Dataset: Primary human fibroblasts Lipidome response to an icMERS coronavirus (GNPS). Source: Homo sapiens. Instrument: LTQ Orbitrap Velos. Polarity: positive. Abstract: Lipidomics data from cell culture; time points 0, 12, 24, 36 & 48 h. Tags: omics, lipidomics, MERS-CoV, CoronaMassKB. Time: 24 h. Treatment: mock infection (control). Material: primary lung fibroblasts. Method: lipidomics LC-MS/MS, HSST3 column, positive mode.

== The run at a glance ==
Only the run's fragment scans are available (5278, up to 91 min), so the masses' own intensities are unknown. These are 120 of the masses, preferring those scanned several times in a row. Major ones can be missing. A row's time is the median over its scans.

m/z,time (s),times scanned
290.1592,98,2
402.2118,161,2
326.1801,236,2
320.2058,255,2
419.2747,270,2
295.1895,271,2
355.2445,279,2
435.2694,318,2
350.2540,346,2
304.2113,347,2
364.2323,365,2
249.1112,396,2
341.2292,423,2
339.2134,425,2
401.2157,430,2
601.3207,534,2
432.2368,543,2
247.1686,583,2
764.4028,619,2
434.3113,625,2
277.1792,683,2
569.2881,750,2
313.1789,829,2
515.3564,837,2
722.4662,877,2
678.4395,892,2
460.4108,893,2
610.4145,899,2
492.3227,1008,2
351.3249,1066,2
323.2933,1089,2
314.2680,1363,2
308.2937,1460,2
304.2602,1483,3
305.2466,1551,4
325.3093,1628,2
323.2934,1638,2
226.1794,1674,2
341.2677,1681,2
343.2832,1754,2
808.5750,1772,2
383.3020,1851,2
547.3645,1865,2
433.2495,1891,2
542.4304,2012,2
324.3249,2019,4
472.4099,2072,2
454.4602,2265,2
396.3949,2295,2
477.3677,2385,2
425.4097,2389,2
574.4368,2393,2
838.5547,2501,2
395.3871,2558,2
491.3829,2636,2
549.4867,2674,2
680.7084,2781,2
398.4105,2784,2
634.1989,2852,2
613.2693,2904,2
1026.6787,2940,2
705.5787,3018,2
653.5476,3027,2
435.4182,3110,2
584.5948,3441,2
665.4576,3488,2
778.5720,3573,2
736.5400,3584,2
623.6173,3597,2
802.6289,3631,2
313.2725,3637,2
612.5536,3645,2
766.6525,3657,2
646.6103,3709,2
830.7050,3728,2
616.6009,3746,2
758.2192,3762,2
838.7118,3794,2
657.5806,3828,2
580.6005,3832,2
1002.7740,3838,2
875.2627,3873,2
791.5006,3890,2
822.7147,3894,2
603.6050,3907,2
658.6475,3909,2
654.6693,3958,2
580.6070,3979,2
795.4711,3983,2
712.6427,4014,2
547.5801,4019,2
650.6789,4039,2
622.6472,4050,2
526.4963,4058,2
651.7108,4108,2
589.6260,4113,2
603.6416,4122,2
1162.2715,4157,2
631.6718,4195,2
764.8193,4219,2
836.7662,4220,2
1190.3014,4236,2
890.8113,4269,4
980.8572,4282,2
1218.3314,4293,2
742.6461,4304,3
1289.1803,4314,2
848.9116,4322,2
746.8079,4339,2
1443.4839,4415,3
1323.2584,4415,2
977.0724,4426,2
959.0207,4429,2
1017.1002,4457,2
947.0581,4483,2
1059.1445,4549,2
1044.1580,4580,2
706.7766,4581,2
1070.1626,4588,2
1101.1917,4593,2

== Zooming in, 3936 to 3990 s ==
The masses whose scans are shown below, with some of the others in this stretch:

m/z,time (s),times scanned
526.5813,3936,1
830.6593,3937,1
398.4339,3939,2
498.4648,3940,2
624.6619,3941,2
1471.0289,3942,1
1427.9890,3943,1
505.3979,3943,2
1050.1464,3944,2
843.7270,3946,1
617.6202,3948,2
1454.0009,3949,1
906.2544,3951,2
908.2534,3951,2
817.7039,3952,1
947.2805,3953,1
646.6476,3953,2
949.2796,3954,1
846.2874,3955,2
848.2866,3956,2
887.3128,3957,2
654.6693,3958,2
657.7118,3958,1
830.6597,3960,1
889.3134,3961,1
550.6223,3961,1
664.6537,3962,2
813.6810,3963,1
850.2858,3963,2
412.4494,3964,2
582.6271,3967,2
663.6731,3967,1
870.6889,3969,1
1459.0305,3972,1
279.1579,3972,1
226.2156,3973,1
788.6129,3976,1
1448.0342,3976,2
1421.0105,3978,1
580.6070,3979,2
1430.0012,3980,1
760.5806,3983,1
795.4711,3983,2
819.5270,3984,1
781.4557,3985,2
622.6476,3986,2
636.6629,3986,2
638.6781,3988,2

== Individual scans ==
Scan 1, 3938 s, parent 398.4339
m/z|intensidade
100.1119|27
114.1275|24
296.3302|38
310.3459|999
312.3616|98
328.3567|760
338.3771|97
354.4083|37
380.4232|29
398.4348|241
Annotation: The ion is C26H56NO+. A better scan would help confirm this. Estimated probability 0.96.
Peak formulas, by exact mass:
  398.4348: C26H56NO+ (precursor)
  338.3771: C23H48N+
  328.3567: C21H46NO+
  312.3616: C21H46N+
  310.3459: C21H44N+

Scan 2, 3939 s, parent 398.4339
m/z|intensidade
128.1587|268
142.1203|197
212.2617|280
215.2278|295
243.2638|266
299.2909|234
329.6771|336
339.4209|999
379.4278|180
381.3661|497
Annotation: The ion is C26H56NO+. A better scan would help confirm this.

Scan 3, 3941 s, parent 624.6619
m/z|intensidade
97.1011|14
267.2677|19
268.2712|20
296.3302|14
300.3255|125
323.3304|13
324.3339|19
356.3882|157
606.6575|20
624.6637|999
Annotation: Tentative formulas, best first: C41H86NO2+ 0.81. Assuming C41H86NO2+: peaks explained: 356.3882 C23H50NO+, 323.3304 C22H43O+, 300.3255 C19H42NO+, 296.3302 C20H42N+, 267.2677 C18H35O+, 97.1011 C7H13+.

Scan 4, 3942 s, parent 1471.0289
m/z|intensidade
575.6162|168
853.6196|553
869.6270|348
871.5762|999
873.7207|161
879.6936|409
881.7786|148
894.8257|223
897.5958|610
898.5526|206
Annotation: Ion formula probably C81H150NO17P2+. A better scan would help confirm this. Much of the strong signal is not assigned to this ion.

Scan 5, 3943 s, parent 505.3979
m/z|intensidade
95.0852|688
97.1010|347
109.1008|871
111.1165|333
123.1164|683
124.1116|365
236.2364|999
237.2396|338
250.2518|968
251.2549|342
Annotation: Ion formula probably C30H53N2O4+. A better scan would help confirm this. Estimated probability 0.69.
Peak formulas, by exact mass:
  250.2518: C17H32N+
  236.2364: C16H30N+
  124.1116: C8H14N+
  123.1164: C9H15+
  111.1165: C8H15+
  109.1008: C8H13+
  97.1010: C7H13+
  95.0852: C7H11+

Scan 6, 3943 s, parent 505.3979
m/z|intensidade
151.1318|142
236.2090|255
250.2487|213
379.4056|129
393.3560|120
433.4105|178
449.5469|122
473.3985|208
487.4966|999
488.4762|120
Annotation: Ion formula probably C30H53N2O4+. A better scan would help confirm this.

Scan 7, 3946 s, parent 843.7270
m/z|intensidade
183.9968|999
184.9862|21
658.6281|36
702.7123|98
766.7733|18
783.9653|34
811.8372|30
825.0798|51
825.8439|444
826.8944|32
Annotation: The ion is C49H100N2O6P+. A better scan would help confirm this. Much of the strong signal is not assigned to this ion.

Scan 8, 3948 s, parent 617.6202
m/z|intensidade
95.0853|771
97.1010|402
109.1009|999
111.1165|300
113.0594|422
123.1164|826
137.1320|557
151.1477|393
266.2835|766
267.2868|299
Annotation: Tentative formulas, best first: C42H81O2+ 0.61. Assuming C42H81O2+: fragments: 151.1477 C11H19+, 137.1320 C10H17+, 123.1164 C9H15+, 113.0594 C6H9O2+, 111.1165 C8H15+, 109.1009 C8H13+, 97.1010 C7H13+, 95.0853 C7H11+.

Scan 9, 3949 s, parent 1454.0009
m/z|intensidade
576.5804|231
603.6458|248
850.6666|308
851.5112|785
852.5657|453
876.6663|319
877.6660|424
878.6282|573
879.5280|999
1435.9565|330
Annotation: Ion formula probably C81H147O17P2+. This ion alone may not settle the call. Much of the strong signal is not assigned to this ion.

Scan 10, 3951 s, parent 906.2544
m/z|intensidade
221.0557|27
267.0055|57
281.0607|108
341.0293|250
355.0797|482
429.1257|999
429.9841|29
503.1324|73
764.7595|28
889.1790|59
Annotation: Likely siloxane background ion. A better scan would help confirm this. Estimated probability 0.93.

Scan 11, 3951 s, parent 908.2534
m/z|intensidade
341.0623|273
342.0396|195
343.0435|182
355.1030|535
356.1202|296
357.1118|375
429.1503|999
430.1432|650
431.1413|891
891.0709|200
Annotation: Likely siloxane background ion. A better scan would help confirm this. Estimated probability 0.93.

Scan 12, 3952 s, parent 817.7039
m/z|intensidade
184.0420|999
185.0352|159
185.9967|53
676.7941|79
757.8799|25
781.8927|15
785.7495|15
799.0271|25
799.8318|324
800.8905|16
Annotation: Ion formula probably C47H96N2O6P+. The selected precursor is its M+2 isotope peak.

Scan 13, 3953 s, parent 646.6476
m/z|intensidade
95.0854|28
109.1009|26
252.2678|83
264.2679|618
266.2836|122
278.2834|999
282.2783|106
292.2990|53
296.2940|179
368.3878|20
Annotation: ceramide; Cer 43:1;O2; C43H85NO3; [M+H-H2O]+. Sum composition; the individual chains are not resolved.
Peak formulas, by exact mass:
  296.2940: C19H38NO+
  292.2990: C20H38N+
  282.2783: C18H36NO+
  278.2834: C19H36N+
  266.2836: C18H36N+
  264.2679: C18H34N+
  252.2678: C17H34N+

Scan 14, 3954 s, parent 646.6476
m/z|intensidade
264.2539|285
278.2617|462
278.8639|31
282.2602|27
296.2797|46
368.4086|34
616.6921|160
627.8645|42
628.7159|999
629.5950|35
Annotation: The ion is C43H84NO2+. A better scan would help confirm this. Much of the strong signal is not assigned to this ion.

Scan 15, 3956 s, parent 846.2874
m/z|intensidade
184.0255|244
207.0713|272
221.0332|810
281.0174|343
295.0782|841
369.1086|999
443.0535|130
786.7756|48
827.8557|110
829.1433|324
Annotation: Likely siloxane background ion. A better scan would help confirm this. Estimated probability 0.93.

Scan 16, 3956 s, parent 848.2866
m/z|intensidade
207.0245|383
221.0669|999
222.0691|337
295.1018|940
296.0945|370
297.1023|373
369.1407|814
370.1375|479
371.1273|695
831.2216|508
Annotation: Likely siloxane background ion. A better scan would help confirm this. Estimated probability 0.93.

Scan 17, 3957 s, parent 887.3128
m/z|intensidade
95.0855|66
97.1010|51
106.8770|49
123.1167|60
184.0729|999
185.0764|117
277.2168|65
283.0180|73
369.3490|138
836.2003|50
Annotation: Fragments with one fitting formula: 123.1167 C9H15+, 97.1010 C7H13+, 95.0855 C7H11+.

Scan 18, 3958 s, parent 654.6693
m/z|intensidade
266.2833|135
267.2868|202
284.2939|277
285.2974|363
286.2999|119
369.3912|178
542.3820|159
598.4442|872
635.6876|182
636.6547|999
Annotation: Likely inorganic or metal-containing ion. A better scan would help confirm this. Estimated probability 0.77.

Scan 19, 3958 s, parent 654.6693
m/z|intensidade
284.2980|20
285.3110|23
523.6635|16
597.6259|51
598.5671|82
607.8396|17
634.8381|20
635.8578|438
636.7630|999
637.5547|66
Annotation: Likely inorganic or metal-containing ion. Estimated probability 0.65.

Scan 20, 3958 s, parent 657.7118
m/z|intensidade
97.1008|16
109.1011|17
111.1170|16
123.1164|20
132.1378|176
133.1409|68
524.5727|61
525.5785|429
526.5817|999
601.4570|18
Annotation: Likely inorganic or metal-containing ion. Estimated probability 0.80.

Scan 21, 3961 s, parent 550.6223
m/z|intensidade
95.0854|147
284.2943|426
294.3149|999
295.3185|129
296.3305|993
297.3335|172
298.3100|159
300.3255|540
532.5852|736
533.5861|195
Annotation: Fragments with one fitting formula: 95.0854 C7H11+.

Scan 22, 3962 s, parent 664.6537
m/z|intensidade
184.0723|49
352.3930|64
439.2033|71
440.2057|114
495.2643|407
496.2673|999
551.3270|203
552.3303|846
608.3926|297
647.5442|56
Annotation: Ion formula probably C43H86NO3+. Much of the strong signal is not assigned to this ion.

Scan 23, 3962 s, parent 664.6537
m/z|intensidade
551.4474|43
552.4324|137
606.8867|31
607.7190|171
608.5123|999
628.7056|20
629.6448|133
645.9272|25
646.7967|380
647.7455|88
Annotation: Likely inorganic or metal-containing ion. Estimated probability 0.65.

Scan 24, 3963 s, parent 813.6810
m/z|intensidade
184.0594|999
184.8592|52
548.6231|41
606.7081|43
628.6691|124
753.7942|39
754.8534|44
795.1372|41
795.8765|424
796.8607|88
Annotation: Ion formula probably C47H94N2O6P+. A better scan would help confirm this.

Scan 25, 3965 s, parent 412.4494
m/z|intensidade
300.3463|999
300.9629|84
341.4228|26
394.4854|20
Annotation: Ion formula probably C27H58NO+. Much of the strong signal is not assigned to this ion.

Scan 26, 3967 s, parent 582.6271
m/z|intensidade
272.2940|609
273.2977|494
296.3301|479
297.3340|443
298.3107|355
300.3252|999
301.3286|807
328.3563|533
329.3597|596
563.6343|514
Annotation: Unknown.

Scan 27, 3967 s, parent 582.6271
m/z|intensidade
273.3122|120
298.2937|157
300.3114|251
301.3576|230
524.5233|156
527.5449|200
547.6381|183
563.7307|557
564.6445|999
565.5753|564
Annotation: Likely inorganic or metal-containing ion. Estimated probability 0.65.

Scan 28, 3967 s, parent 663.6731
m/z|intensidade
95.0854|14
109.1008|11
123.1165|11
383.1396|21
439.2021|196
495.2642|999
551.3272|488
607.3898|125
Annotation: Ion formula probably C43H87N2O2+. This ion alone may not settle the call. Much of the strong signal is not assigned to this ion.

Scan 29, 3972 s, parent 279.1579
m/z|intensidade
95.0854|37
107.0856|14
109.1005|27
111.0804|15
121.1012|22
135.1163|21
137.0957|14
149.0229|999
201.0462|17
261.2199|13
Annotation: [M+H]+ of Dibutyl phthalate (C16H22O4); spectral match. CCCCOC(=O)c1ccccc1C(=O)OCCCC A positional isomer or stereoisomer could give the same spectrum.
Peak formulas, by exact mass:
  149.0229: C8H5O3+
  137.0957: C9H13O+
  135.1163: C10H15+
  121.1012: C9H13+
  109.1005: C8H13+
  95.0854: C7H11+

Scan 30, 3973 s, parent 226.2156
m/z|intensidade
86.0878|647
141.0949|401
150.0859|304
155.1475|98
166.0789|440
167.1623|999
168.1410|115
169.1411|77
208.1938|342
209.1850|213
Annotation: Ion formula probably C14H28NO+. A better scan would help confirm this. Much of the strong signal is not assigned to this ion.

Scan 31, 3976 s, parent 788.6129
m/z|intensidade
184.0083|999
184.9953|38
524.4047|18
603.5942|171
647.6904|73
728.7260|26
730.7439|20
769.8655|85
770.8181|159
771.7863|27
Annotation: Ion formula probably C44H87NO8P+.

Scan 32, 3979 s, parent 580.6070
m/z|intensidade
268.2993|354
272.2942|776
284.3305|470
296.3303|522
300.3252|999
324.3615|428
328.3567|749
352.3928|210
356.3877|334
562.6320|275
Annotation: No confident match or formula.

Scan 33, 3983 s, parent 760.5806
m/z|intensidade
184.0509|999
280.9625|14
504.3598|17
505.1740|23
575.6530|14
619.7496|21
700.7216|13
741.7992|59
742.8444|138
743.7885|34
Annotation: Tentatively the lipid PC 34:1 (C42H82NO8P, [M+H]+). A better scan would help confirm this. Estimated probability 0.63.

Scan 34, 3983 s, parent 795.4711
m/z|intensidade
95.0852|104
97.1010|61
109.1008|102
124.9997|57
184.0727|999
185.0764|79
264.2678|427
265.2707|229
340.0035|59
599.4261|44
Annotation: Fragments with one fitting formula: 109.1008 C8H13+, 97.1010 C7H13+, 95.0852 C7H11+.

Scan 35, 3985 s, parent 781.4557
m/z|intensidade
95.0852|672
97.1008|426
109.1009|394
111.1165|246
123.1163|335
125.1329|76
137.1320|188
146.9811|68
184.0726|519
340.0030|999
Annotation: Fragments with one fitting formula: 137.1320 C10H17+, 125.1329 C9H17+, 123.1163 C9H15+, 111.1165 C8H15+, 109.1009 C8H13+, 97.1008 C7H13+, 95.0852 C7H11+.

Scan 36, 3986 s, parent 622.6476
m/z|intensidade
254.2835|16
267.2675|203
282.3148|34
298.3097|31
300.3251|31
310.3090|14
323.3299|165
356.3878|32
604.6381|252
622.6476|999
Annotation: Likely formula C41H83NO2 ([M+H]+, ion C41H84NO2+). Estimated probability 0.85.
Peak formulas, by exact mass:
  622.6476: C41H84NO2+ (precursor)
  604.6381: C41H82NO+
  356.3878: C23H50NO+
  323.3299: C22H43O+
  310.3090: C20H40NO+
  300.3251: C19H42NO+
  298.3097: C19H40NO+
  282.3148: C19H40N+
  267.2675: C18H35O+
  254.2835: C17H36N+

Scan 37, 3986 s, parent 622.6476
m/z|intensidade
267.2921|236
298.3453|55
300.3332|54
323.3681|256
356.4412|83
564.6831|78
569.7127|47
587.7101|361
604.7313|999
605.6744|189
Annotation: Ion formula probably C41H84NO2+. A better scan would help confirm this.

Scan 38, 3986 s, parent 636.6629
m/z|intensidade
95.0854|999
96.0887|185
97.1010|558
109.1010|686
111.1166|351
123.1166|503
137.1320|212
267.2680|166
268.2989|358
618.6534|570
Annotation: The ion is C42H86NO2+. Estimated probability 0.93.
Peak formulas, by exact mass:
  618.6534: C42H84NO+
  268.2989: C18H38N+
  267.2680: C18H35O+
  137.1320: C10H17+
  123.1166: C9H15+
  111.1166: C8H15+
  109.1010: C8H13+
  97.1010: C7H13+
  95.0854: C7H11+

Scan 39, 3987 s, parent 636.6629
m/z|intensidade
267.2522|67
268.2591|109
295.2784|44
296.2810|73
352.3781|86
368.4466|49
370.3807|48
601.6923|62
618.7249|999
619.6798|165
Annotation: Ion formula probably C42H86NO2+.

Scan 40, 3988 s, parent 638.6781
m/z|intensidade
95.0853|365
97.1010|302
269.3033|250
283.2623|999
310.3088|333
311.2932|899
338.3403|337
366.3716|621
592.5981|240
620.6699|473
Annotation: Ion formula probably C42H88NO2+. Estimated probability 0.76.
Peak formulas, by exact mass:
  620.6699: C42H86NO+
  338.3403: C22H44NO+
  311.2932: C20H39O2+
  310.3088: C20H40NO+
  283.2623: C18H35O2+
  97.1010: C7H13+
  95.0853: C7H11+

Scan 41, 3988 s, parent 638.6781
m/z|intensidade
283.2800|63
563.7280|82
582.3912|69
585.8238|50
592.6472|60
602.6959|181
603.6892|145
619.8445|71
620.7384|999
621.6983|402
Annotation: Ion formula probably C42H88NO2+. Much of the strong signal is not assigned to this ion.

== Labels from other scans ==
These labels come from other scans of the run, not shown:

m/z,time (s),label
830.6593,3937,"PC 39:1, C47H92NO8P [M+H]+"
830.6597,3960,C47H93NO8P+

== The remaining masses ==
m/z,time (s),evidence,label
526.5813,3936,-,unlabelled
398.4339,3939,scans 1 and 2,probably C26H56NO+
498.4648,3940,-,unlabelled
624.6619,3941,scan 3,unlabelled
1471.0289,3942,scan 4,tentatively C81H150NO17P2+ (the spectrum may be mixed)
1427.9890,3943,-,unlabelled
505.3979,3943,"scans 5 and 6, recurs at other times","tentatively C30H53N2O4+ (perhaps background, or a peak's tail)"
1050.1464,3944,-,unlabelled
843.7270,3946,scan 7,probably C49H100N2O6P+ (the spectrum may be mixed)
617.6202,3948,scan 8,unlabelled
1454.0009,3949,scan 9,tentatively C81H147O17P2+ (the spectrum may be mixed)
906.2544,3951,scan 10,probably a siloxane background ion
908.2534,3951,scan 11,probably a siloxane background ion
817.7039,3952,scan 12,perhaps an isotope peak of C47H96N2O6P+
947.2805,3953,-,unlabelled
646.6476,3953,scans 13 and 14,"Cer 43:1;O2, C43H85NO3 [M+H-H2O]+"
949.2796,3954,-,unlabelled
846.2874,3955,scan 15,probably a siloxane background ion
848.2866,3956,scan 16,probably a siloxane background ion
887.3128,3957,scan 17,unlabelled
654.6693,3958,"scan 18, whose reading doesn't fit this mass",unlabelled
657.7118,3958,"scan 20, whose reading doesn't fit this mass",unlabelled
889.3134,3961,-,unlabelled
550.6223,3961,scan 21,unlabelled
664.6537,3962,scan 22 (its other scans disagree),tentatively C43H86NO3+ (the spectrum may be mixed)
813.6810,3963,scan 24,tentatively C47H94N2O6P+
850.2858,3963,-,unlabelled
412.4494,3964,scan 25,tentatively C27H58NO+ (the spectrum may be mixed)
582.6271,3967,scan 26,unlabelled
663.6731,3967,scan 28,tentatively C43H87N2O2+ (the spectrum may be mixed)
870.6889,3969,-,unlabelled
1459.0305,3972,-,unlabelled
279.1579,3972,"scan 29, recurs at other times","putatively Dibutyl phthalate or an isomer, C16H22O4 [M+H]+, usually a lab contaminant (perhaps background, or a peak's tail)"
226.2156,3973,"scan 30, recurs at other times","tentatively C14H28NO+ (the spectrum may be mixed) (perhaps background, or a peak's tail)"
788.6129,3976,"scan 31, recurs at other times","tentatively C44H87NO8P+ (perhaps background, or a peak's tail)"
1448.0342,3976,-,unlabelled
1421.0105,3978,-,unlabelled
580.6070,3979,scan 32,unlabelled
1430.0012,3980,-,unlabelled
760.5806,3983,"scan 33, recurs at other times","tentatively PC 34:1, C42H82NO8P [M+H]+ (perhaps background, or a peak's tail)"
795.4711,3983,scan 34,unlabelled
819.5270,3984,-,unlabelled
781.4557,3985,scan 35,unlabelled
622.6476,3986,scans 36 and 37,probably C41H83NO2 [M+H]+
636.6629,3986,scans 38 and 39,C42H86NO2+
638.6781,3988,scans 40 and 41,tentatively C42H88NO2+